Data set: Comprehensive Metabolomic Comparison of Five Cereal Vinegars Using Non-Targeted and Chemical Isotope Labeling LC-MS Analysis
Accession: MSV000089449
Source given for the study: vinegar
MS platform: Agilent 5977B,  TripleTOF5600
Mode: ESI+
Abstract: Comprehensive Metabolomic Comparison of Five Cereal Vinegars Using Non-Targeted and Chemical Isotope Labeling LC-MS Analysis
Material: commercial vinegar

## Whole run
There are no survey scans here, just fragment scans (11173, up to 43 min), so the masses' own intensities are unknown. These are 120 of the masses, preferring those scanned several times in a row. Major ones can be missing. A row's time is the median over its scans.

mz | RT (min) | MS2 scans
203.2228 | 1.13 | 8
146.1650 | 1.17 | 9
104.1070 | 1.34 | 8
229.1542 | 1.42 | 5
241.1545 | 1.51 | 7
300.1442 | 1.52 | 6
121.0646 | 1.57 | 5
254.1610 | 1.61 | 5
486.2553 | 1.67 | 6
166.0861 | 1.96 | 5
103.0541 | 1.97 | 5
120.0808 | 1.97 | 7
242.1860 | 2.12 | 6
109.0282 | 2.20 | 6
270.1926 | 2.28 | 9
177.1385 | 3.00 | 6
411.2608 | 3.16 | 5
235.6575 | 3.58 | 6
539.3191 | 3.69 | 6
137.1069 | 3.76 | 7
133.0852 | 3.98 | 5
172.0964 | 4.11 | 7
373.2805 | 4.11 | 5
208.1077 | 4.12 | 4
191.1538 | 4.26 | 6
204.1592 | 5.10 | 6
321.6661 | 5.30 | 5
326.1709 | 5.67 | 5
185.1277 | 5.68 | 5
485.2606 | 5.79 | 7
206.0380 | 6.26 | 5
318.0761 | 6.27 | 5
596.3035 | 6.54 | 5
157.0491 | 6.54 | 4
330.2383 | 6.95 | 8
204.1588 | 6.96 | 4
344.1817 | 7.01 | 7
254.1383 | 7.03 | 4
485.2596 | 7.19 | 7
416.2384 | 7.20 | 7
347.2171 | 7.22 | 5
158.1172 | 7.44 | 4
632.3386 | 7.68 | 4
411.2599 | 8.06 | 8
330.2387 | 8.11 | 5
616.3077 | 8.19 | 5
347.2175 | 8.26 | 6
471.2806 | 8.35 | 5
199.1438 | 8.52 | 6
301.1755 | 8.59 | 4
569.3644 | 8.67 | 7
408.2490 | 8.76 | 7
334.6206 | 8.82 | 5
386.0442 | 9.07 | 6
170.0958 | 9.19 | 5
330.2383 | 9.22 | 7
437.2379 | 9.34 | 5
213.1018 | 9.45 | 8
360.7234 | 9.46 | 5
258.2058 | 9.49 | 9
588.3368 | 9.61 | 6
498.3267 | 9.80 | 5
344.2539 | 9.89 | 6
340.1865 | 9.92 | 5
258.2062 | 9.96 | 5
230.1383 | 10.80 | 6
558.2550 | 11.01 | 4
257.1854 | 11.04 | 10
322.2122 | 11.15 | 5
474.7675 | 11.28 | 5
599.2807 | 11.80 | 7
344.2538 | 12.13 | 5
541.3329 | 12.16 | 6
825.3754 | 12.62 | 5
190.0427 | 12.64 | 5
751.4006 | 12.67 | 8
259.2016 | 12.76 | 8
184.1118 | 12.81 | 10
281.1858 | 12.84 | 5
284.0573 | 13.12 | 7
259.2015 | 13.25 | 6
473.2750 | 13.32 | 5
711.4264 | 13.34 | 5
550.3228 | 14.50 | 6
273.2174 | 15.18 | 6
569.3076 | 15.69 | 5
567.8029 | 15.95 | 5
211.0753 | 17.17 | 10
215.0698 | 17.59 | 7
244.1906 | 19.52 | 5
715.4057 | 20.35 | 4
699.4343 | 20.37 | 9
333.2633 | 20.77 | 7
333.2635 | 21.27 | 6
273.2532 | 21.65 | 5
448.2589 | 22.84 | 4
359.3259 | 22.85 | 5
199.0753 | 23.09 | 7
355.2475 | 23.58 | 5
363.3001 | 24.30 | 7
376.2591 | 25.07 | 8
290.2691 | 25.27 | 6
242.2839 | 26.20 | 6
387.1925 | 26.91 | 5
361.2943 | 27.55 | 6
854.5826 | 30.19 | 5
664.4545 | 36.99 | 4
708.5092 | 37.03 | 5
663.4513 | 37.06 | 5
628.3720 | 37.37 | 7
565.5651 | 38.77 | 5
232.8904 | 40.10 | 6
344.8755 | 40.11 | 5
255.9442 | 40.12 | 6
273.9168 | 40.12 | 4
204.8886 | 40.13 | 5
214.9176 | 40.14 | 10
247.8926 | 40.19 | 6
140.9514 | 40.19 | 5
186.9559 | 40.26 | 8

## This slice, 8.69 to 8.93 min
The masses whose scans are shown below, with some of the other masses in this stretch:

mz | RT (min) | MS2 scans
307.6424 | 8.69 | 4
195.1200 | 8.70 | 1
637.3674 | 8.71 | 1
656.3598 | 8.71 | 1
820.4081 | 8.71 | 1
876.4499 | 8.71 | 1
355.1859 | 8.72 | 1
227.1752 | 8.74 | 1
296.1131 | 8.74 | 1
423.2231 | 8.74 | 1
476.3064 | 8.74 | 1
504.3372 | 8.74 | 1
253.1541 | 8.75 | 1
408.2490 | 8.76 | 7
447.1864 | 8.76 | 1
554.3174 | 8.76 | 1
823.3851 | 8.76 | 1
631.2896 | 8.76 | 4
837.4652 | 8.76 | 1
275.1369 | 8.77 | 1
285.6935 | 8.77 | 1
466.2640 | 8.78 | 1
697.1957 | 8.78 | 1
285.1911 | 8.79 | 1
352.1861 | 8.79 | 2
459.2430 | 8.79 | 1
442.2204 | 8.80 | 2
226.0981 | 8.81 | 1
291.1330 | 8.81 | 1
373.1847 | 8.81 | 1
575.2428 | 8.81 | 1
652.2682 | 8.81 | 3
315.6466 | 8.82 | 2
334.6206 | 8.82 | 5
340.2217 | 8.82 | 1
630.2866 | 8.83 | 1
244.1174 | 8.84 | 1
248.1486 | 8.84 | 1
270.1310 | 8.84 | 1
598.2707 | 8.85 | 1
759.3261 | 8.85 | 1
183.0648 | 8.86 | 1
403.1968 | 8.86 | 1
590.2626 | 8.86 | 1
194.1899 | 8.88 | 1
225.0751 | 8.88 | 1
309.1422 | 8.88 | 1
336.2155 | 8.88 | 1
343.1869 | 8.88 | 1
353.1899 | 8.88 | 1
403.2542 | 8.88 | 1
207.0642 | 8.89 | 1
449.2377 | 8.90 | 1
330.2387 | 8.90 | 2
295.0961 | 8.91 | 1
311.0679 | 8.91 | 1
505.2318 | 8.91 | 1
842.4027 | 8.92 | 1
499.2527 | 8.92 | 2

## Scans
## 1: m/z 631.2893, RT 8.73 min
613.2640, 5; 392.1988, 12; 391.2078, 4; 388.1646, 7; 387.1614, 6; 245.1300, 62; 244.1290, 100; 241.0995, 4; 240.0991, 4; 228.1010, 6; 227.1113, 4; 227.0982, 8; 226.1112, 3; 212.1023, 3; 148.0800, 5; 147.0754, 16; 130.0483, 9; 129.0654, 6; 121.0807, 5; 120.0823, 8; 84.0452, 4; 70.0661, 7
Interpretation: By mass alone: 147.0754 C5H11N2O3+, 129.0654 C5H9N2O2+, 70.0661 C4H8N+. No confident formula. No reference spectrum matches.

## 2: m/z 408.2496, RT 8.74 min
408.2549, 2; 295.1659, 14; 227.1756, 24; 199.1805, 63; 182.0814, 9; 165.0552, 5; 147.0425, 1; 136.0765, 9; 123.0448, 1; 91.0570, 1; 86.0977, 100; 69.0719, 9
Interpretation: Tentatively Ile-Ile-Tyr, CCC(C)C(N)C(=O)NC(C(=O)NC(Cc1ccc(O)cc1)C(=O)O)C(C)CC or a related isomer (C21H33N3O5, [M+H]+). (p = 0.53). Class: Polypeptides.
Fragment ions: 86.0977: C5H12N+ | 136.0765: C8H10NO+ | 165.0552: C9H9O3+ | 182.0814: C9H12NO3+ | 199.1805: C11H23N2O+ | 227.1756: C12H23N2O2+ | 295.1659: C15H23N2O4+
Structure candidates for C21H33N3O5 [M+H]+, most likely first: Ile-Ile-Tyr, CCC(C)C(N)C(=O)NC(C(=O)NC(Cc1ccc(O)cc1)C(=O)O)C(C)CC 0.14 | Ile-Leu-Tyr, CCC(C)C(N)C(=O)NC(CC(C)C)C(=O)NC(Cc1ccc(O)cc1)C(=O)O 0.08 | Leu-Leu-Tyr, CC(C)CC(N)C(=O)NC(CC(C)C)C(=O)NC(Cc1ccc(O)cc1)C(=O)O 0.06 | Leu-Ile-Tyr, CCC(C)C(NC(=O)C(N)CC(C)C)C(=O)NC(Cc1ccc(O)cc1)C(=O)O 0.06 | other 0.66

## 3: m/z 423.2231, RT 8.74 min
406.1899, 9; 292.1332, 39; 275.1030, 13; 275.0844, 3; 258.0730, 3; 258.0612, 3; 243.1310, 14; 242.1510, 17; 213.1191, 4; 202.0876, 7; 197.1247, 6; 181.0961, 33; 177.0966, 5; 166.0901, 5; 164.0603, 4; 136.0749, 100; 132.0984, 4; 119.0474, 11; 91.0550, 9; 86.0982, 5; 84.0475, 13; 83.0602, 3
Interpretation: Tentatively Tyr-Gln-Leu, CC(C)CC(NC(=O)C(CCC(N)=O)NC(=O)C(N)Cc1ccc(O)cc1)C(=O)O or a related isomer (C20H30N4O6, [M+H]+). (p = 0.52). Class: Carboxylic acids and derivatives.
Fragment ions: 91.0550: C7H7+ | 119.0474: C6H5N3+• | 181.0961: C9H13N2O2+ | 197.1247: C5H17N4O4+ | 202.0876: C12H12NO2+ | 213.1191: C5H17N4O5+ | 242.1510: C11H20N3O3+ | 243.1310: C6H19N4O6+ | 275.1030: C14H15N2O4+ | 292.1332: C19H18NO2+
Structure candidates for C20H30N4O6 [M+H]+, most likely first: Tyr-Gln-Leu, CC(C)CC(NC(=O)C(CCC(N)=O)NC(=O)C(N)Cc1ccc(O)cc1)C(=O)O 0.34 | Tyr-Gln-Ile, CCC(C)C(NC(=O)C(CCC(N)=O)NC(=O)C(N)Cc1ccc(O)cc1)C(=O)O 0.11 | other 0.55

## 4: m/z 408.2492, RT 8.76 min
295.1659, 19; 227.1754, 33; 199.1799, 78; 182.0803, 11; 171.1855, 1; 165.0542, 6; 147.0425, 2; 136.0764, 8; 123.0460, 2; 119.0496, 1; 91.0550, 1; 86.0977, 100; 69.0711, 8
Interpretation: Tentatively Ile-Ile-Tyr, CCC(C)C(N)C(=O)NC(C(=O)NC(Cc1ccc(O)cc1)C(=O)O)C(C)CC or a related isomer (C21H33N3O5, [M+H]+). (p = 0.53). Class: Polypeptides.
Fragment ions: 69.0711: C5H9+ | 86.0977: C5H12N+ | 136.0764: C8H10NO+ | 165.0542: C9H9O3+ | 182.0803: C9H12NO3+ | 199.1799: C11H23N2O+ | 227.1754: C12H23N2O2+ | 295.1659: C15H23N2O4+
Structure candidates for C21H33N3O5 [M+H]+, most likely first: Ile-Ile-Tyr, CCC(C)C(N)C(=O)NC(C(=O)NC(Cc1ccc(O)cc1)C(=O)O)C(C)CC 0.14 | Ile-Leu-Tyr, CCC(C)C(N)C(=O)NC(CC(C)C)C(=O)NC(Cc1ccc(O)cc1)C(=O)O 0.08 | Leu-Leu-Tyr, CC(C)CC(N)C(=O)NC(CC(C)C)C(=O)NC(Cc1ccc(O)cc1)C(=O)O 0.06 | Leu-Ile-Tyr, CCC(C)C(NC(=O)C(N)CC(C)C)C(=O)NC(Cc1ccc(O)cc1)C(=O)O 0.06 | other 0.66

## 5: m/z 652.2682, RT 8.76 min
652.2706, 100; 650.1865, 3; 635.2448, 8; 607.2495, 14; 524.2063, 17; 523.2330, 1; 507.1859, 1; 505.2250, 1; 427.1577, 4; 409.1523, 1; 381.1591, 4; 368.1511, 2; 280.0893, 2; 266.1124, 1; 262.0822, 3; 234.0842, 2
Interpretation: Tentatively NC(=O)CCC(NC(=O)C1CCCN1C(=O)C(Cc1ccccc1)NC(=O)C(CCC(N)=O)NC(=O)C1CCC(=O)N1)C(=O)O or a related isomer (C29H39N7O9, [M+Na]+). (p = 0.64). Class: Polypeptides. This ion alone may not settle the call.
Fragment ions: 505.2250: C22H34N4NaO8+ | 607.2495: C28H36N6NaO8+ loss of CH3NO | 635.2448: C29H36N6NaO9+ loss of NH3 | 652.2706: C29H39N7NaO9+ precursor

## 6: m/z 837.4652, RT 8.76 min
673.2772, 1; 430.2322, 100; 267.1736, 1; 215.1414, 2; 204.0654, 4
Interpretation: Ion C42H66N6NaO10+, likely [2M+Na]+ of C21H33N3O5; structure open. This ion alone may not settle the call. (p = 0.76)

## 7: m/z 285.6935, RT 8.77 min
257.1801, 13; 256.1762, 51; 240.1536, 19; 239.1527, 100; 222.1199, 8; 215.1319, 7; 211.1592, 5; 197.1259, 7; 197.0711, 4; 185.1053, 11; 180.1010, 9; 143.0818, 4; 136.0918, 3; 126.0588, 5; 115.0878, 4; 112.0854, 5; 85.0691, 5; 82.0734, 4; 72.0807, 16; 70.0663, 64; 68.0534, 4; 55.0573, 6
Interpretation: By mass alone: 72.0807 C4H10N+, 70.0663 C4H8N+. Often a marker: 70.0663 (proline immonium); isomers are possible. No confident formula. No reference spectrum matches.

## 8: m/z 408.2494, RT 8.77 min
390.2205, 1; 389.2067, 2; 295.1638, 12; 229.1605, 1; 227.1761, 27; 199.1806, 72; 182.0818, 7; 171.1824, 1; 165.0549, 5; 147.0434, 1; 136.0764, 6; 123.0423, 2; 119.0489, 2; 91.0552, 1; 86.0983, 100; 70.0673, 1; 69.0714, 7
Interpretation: Composition C21H34N3O5+; not identified further. (p = 1.00). Class: Polypeptides.
Fragment ions: 136.0764: C8H10NO+ | 165.0549: C9H9O3+ | 182.0818: C9H12NO3+ | 199.1806: C11H23N2O+ | 227.1761: C12H23N2O2+ | 295.1638: C15H23N2O4+

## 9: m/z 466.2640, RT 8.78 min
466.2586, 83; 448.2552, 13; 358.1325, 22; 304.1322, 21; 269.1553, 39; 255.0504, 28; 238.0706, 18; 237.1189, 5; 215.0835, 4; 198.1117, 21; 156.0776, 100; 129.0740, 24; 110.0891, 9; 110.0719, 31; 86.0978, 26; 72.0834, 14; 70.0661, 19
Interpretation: Losses from the precursor: H2O to 448.2552. By mass alone: 70.0661 C4H8N+. Often a marker: 70.0661 (proline immonium); isomers are possible. No confident formula. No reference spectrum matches.

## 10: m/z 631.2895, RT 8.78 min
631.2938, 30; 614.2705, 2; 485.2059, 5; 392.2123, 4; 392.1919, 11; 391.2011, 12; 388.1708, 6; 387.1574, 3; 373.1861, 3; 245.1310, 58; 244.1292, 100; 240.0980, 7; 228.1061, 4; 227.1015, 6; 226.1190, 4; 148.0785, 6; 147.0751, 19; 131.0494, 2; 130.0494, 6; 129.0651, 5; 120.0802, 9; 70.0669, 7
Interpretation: Tentatively NC(=O)CCC(NC(=O)C1CCCN1C(=O)C(Cc1ccccc1)NC(=O)C(CCC(N)=O)NC(=O)C1CCC(=O)N1)C(=O)O or a related isomer (C29H39N7O9, [M+H]+). (p = 0.61) Class: Polypeptides. The selected precursor is its M+1 isotope peak.

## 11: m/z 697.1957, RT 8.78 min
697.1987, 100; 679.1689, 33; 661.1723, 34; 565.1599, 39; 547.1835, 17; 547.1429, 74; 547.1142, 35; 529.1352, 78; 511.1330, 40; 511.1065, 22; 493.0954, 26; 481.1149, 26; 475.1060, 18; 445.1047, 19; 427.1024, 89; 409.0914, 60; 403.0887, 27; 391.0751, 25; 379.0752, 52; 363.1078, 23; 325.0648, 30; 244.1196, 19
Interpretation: Ion C31H37O18+, likely [M+H]+ of C31H36O18; structure open. (p = 0.99). Class: Flavonoids.
Fragment ions: 363.1078: C18H19O8+ | 391.0751: C11H19O15+ | 403.0887: C16H19O12+ | 409.0914: C22H17O8+ | 427.1024: C22H19O9+ | 445.1047: C11H25O18+ | 475.1060: C19H23O14+ | 493.0954: C22H21O13+ | 511.1065: C22H23O14+ | 511.1330: C19H27O16+ | 529.1352: C26H25O12+ | 547.1429: C26H27O13+ | 565.1599: C26H29O14+ | 661.1723: C31H33O16+ loss of 2 H2O | 697.1987: C31H37O18+ precursor
Structure candidates for C31H36O18 [M+H]+, most likely first: Apigenin 6-C-arabinosyl-8-C-glucoside, O=c1cc(-c2ccc(OC3OC(CO)C(O)C3O)cc2)oc2c(C3OC(CO)C(O)C(O)C3O)c(O)c(C3OC(CO)C(O)C3O)c(O)c12 0.10 | O=c1cc(-c2ccc(O)cc2)oc2c(C3OC(CO)C(O)C(O)C3OC3OCC(O)C(O)C3O)c(O)c(C3OCC(O)C(O)C3O)c(O)c12 (in silico) 0.05 | O=c1cc(-c2ccc(O)cc2)oc2c(C3OCC(O)C(O)C3OC3OCC(O)C(O)C3O)c(O)c(C3OC(CO)C(O)C(O)C3O)c(O)c12 (in silico) 0.04 | other 0.81

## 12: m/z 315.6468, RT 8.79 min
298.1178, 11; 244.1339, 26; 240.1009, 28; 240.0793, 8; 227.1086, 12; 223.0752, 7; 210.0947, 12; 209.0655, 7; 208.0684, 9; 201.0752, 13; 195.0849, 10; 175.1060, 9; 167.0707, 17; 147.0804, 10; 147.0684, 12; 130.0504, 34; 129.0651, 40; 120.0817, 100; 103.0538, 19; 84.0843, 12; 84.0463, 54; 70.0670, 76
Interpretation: By mass alone: 103.0538 C8H7+. No confident formula. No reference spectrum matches.

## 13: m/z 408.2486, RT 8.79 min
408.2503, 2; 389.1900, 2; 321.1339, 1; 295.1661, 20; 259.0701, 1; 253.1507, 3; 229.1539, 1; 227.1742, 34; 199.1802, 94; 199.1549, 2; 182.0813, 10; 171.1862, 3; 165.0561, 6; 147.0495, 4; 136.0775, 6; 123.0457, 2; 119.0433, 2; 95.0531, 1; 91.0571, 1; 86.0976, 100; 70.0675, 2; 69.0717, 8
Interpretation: Tentatively Ile-Ile-Tyr, CCC(C)C(N)C(=O)NC(C(=O)NC(Cc1ccc(O)cc1)C(=O)O)C(C)CC or a related isomer (C21H33N3O5, [M+H]+). (p = 0.53). Class: Polypeptides.
Fragment ions: 86.0976: C5H12N+ | 182.0813: C9H12NO3+ | 199.1802: C11H23N2O+ | 227.1742: C12H23N2O2+ | 295.1661: C15H23N2O4+ | 408.2503: C21H34N3O5+ precursor
Structure candidates for C21H33N3O5 [M+H]+, most likely first: Ile-Ile-Tyr, CCC(C)C(N)C(=O)NC(C(=O)NC(Cc1ccc(O)cc1)C(=O)O)C(C)CC 0.14 | Ile-Leu-Tyr, CCC(C)C(N)C(=O)NC(CC(C)C)C(=O)NC(Cc1ccc(O)cc1)C(=O)O 0.08 | Leu-Leu-Tyr, CC(C)CC(N)C(=O)NC(CC(C)C)C(=O)NC(Cc1ccc(O)cc1)C(=O)O 0.06 | Leu-Ile-Tyr, CCC(C)C(NC(=O)C(N)CC(C)C)C(=O)NC(Cc1ccc(O)cc1)C(=O)O 0.06 | other 0.66

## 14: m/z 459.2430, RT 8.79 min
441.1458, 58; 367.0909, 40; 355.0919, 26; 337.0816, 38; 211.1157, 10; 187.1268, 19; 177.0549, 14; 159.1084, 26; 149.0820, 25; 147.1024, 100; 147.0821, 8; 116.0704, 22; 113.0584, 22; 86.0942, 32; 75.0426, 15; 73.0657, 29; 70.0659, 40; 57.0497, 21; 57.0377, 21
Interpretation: By mass alone: 147.1024 C7H15O3+, 116.0704 C5H10NO2+, 73.0657 C4H9O+, 70.0659 C4H8N+. Often a marker: 70.0659 (proline immonium); isomers are possible. No confident formula. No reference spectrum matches.

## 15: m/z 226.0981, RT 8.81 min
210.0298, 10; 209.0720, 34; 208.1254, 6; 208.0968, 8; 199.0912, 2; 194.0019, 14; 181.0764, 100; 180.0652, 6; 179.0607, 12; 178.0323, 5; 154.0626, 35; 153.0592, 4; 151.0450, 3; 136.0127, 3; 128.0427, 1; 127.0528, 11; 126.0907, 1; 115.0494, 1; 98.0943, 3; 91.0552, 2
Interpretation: Losses from the precursor: NH3 to 209.0720, CH3NO to 181.0764. No confident formula. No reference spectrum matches.

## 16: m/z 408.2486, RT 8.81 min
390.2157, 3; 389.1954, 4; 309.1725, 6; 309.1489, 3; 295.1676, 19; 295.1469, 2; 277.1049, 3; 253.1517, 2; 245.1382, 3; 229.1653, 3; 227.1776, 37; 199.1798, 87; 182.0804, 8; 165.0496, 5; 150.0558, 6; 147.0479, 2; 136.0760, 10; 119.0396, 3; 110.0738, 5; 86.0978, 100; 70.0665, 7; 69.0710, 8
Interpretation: Composition C21H34N3O5+; not identified further.

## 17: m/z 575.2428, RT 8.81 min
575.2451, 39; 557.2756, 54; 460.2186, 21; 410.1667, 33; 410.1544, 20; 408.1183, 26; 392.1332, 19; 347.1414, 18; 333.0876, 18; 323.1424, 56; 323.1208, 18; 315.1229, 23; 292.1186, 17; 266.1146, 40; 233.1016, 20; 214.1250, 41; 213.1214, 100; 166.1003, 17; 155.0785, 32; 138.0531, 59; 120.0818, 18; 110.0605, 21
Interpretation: By mass alone: 120.0818 C8H10N+. Often a marker: 120.0818 (phenylalanine immonium); isomers are possible. No confident formula. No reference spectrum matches.

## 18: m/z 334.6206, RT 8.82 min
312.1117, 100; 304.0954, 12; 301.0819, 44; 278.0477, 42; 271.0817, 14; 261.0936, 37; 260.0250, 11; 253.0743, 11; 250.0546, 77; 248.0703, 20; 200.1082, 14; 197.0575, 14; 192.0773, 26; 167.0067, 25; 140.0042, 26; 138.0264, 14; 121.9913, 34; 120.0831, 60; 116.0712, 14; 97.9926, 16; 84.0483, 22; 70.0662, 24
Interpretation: By mass alone: 116.0712 C5H10NO2+, 70.0662 C4H8N+. Often a marker: 70.0662 (proline immonium); isomers are possible. No confident formula. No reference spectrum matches.

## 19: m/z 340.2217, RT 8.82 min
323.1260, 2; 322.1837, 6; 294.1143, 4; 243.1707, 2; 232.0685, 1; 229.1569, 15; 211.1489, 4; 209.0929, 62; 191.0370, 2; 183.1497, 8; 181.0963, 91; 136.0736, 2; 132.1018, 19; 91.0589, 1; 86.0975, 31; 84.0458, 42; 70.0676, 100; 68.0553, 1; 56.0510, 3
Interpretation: Tentative composition C17H30N3O4+. (p = 0.65).
Fragment ions: 86.0975: C5H12N+ | 132.1018: C6H14NO2+ | 181.0963: C9H13N2O2+ | 183.1497: C10H19N2O+ | 209.0929: C10H13N2O3+ | 211.1489: C16H19+ | 229.1569: C14H19N3+•

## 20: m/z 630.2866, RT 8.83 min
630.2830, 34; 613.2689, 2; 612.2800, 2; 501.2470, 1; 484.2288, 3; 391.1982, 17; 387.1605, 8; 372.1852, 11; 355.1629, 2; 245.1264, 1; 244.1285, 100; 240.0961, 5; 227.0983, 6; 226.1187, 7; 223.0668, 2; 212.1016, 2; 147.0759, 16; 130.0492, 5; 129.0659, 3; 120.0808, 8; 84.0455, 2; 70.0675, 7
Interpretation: Elutes with scan 5, and the two masses fit one molecule, C29H39N7O9, as [M+Na]+ there and [M+H]+ here. [M+H]+ of C29H39N7O9; probably NC(=O)CCC(NC(=O)C1CCCN1C(=O)C(Cc1ccccc1)NC(=O)C(CCC(N)=O)NC(=O)C1CCC(=O)N1)C(=O)O or a near isomer. (p = 0.72). Class: Polypeptides.
Fragment ions: 120.0808: C8H10N+ | 130.0492: C5H8NO3+ | 147.0759: C5H11N2O3+ | 226.1187: C10H16N3O3+ | 227.0983: C5H15N4O6+ | 244.1285: C10H18N3O4+ | 630.2830: C29H40N7O9+ precursor

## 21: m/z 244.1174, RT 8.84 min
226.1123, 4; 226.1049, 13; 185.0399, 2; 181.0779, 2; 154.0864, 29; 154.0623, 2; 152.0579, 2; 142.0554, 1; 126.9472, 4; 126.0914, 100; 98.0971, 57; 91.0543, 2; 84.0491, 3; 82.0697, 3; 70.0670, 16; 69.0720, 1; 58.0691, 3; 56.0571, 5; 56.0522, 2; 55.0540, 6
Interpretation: Ion C11H18NO5+, likely [M+H]+ of C11H17NO5; structure open. (p = 0.98). Class: Carboxylic acids and derivatives.
Fragment ions: 55.0540: C4H7+ | 98.0971: C6H12N+ | 126.0914: C7H12NO+ | 154.0864: C8H12NO2+ loss of C3H6O3
Structure candidates for C11H17NO5 [M+H]+, most likely first: CC(OC(=O)CN1CCCCCC1=O)C(=O)O (in silico) 0.07 | (2-oxoazepan-1-yl)methyl (E)-4,4-dihydroxybut-2-enoate, O=C(C=CC(O)O)OCN1CCCCCC1=O 0.03 | other 0.90

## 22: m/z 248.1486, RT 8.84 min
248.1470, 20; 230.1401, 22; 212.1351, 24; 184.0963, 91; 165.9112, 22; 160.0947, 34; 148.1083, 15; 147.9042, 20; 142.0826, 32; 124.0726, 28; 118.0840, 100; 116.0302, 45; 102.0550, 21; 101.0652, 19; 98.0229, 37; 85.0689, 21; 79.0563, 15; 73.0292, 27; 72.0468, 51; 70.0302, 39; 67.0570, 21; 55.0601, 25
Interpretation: Ion C11H22NO5+, likely [M+H]+ of C11H21NO5; structure open.

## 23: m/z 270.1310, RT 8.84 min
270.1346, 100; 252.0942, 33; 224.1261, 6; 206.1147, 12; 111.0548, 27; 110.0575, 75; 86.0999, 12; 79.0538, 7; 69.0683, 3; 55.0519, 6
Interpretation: Appears at about the same time as scan 22, and together they fit one molecule, C11H21NO5, as [M+H]+ there and [M+Na]+ here. Going by this scan only: Losses from the precursor: CH2O2 + H2O to 206.1147. By mass alone: 79.0538 C6H7+. No confident formula. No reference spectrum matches.

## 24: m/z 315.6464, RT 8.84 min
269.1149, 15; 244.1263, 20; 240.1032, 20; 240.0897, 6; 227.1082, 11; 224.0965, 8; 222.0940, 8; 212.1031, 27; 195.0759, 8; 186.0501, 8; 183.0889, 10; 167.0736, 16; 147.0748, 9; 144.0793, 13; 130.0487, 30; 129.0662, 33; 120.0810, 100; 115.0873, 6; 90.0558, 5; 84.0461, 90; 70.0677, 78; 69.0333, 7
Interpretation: By mass alone: 115.0873 C5H11N2O+, 90.0558 C3H8NO2+. No confident formula. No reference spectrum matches.

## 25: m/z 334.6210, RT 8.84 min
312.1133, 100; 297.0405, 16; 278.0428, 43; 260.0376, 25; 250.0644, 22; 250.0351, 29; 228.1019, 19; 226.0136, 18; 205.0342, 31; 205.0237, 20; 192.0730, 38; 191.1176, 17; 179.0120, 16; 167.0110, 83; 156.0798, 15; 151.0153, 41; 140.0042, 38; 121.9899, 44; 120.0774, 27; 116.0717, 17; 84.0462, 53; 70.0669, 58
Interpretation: By mass alone: 116.0717 C5H10NO2+. No confident formula. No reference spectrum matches.

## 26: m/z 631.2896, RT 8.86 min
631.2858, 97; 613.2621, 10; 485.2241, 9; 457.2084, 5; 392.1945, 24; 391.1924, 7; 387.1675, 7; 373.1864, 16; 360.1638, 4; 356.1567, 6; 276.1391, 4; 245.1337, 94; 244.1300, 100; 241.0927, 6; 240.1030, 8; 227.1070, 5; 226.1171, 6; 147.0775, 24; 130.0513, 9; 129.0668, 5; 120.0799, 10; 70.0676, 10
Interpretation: Tentatively NC(=O)CCC(NC(=O)C1CCCN1C(=O)C(Cc1ccccc1)NC(=O)C(CCC(N)=O)NC(=O)C1CCC(=O)N1)C(=O)O or a related isomer (C29H39N7O9, [M+H]+). (p = 0.62) Class: Polypeptides. The selected precursor is its M+1 isotope peak.

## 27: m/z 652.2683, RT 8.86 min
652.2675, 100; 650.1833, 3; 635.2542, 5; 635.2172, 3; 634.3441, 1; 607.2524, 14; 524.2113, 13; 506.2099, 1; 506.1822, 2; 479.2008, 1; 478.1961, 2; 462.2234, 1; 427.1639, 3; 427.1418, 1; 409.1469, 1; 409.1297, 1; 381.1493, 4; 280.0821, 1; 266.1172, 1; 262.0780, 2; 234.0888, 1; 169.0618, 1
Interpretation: Elutes with scan 20, and together they fit one molecule, C29H39N7O9, as [M+H]+ there and [M+Na]+ here. Tentatively NC(=O)CCC(NC(=O)C1CCCN1C(=O)C(Cc1ccccc1)NC(=O)C(CCC(N)=O)NC(=O)C1CCC(=O)N1)C(=O)O or a related isomer (C29H39N7O9, [M+Na]+). (p = 0.66). Class: Polypeptides. This ion alone may not settle the call.
Fragment ions: 409.1297: C23H21O7+ | 607.2524: C28H36N6NaO8+ loss of CH3NO | 652.2675: C29H39N7NaO9+ precursor

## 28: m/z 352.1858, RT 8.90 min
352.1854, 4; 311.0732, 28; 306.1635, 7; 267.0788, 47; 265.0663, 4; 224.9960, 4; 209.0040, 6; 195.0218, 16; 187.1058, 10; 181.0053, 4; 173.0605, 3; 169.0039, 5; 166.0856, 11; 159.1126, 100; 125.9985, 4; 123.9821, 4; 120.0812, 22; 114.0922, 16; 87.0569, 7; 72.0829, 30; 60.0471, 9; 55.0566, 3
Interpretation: Ion C17H26N3O5+, likely [M+H]+ of C17H25N3O5; structure open. (p = 0.98). Class: Polypeptides.
Fragment ions: 114.0922: C6H12NO+ | 120.0812: C8H10N+ | 159.1126: C7H15N2O2+ | 166.0856: C9H12NO2+ | 352.1854: C17H26N3O5+ precursor
Structure candidates for C17H25N3O5 [M+H]+, most likely first: Ser-Val-Phe, CC(C)C(NC(=O)C(N)CO)C(=O)NC(Cc1ccccc1)C(=O)O 0.46 | other 0.54

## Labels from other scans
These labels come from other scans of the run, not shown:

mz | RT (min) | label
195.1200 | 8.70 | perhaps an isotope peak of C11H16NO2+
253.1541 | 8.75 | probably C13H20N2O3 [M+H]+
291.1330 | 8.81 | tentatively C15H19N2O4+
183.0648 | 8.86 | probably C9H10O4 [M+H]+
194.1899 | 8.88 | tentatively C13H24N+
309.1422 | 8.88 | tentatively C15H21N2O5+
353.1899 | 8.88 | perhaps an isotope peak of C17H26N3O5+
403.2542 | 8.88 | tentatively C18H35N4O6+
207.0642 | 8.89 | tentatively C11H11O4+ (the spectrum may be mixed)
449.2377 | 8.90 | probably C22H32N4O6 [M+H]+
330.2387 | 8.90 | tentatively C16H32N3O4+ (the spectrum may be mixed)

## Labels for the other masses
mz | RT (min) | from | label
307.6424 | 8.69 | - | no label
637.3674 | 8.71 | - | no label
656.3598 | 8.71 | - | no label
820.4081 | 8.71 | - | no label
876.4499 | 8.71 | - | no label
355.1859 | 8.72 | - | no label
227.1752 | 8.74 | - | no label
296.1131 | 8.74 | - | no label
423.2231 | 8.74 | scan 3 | tentatively Tyr-Gln-Leu or an isomer, C20H30N4O6 [M+H]+
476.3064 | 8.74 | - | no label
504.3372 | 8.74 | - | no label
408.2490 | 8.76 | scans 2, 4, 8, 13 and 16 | tentatively Ile-Ile-Tyr or an isomer, C21H33N3O5 [M+H]+
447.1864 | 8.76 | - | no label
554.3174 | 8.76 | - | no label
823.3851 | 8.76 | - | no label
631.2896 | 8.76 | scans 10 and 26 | perhaps an isotope peak of C29H40N7O9+
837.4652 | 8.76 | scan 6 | probably C21H33N3O5 [2M+Na]+
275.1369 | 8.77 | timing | probably [M+Na]+ of the molecule that gives 253.1541 (C13H20N2O3)
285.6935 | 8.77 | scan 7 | no label
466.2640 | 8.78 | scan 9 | no label
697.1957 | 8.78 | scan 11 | probably C31H36O18 [M+H]+
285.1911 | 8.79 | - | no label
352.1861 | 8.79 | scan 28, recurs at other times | probably C17H25N3O5 [M+H]+ (perhaps background, or a peak's tail)
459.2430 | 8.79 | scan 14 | no label
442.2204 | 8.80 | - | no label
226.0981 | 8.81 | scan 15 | no label
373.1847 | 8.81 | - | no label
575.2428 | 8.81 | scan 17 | no label
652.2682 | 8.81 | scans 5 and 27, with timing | probably [M+Na]+ of the molecule that gives 630.2866 (C29H39N7O9)
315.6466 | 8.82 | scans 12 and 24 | no label
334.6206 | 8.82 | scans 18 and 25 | no label
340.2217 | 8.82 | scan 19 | tentatively C17H30N3O4+
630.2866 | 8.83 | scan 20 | likely NC(=O)CCC(NC(=O)C1CCCN1C(=O)C(Cc1ccccc1)NC(=O)C(CCC(N)=O)NC(=O)C1CCC(=O)N1)C(=O)O or an isomer, C29H39N7O9 [M+H]+
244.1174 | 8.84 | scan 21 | probably C11H17NO5 [M+H]+
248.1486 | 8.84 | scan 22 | probably C11H21NO5 [M+H]+
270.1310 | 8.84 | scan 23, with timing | probably [M+Na]+ of the molecule that gives 248.1486 (C11H21NO5)
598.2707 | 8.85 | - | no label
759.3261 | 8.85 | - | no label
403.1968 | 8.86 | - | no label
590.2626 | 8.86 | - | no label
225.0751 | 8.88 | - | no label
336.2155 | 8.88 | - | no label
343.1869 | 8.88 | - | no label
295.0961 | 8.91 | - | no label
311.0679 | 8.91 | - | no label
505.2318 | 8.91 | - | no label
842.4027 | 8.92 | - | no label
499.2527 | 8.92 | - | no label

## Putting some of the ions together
- At 8.75 min, 2 masses probably come from one molecule, C13H20N2O3: 253.1541 [M+H]+ and 275.1369 [M+Na]+.
- At 8.83 min, 2 masses probably come from one molecule, likely NC(=O)CCC(NC(=O)C1CCCN1C(=O)C(Cc1ccccc1)NC(=O)C(CCC(N)=O)NC(=O)C1CCC(=O)N1)C(=O)O or an isomer (C29H39N7O9): 630.2866 [M+H]+ and 652.2682 [M+Na]+.
- At 8.84 min, 2 masses probably come from one molecule, C11H21NO5: 248.1486 [M+H]+ and 270.1310 [M+Na]+.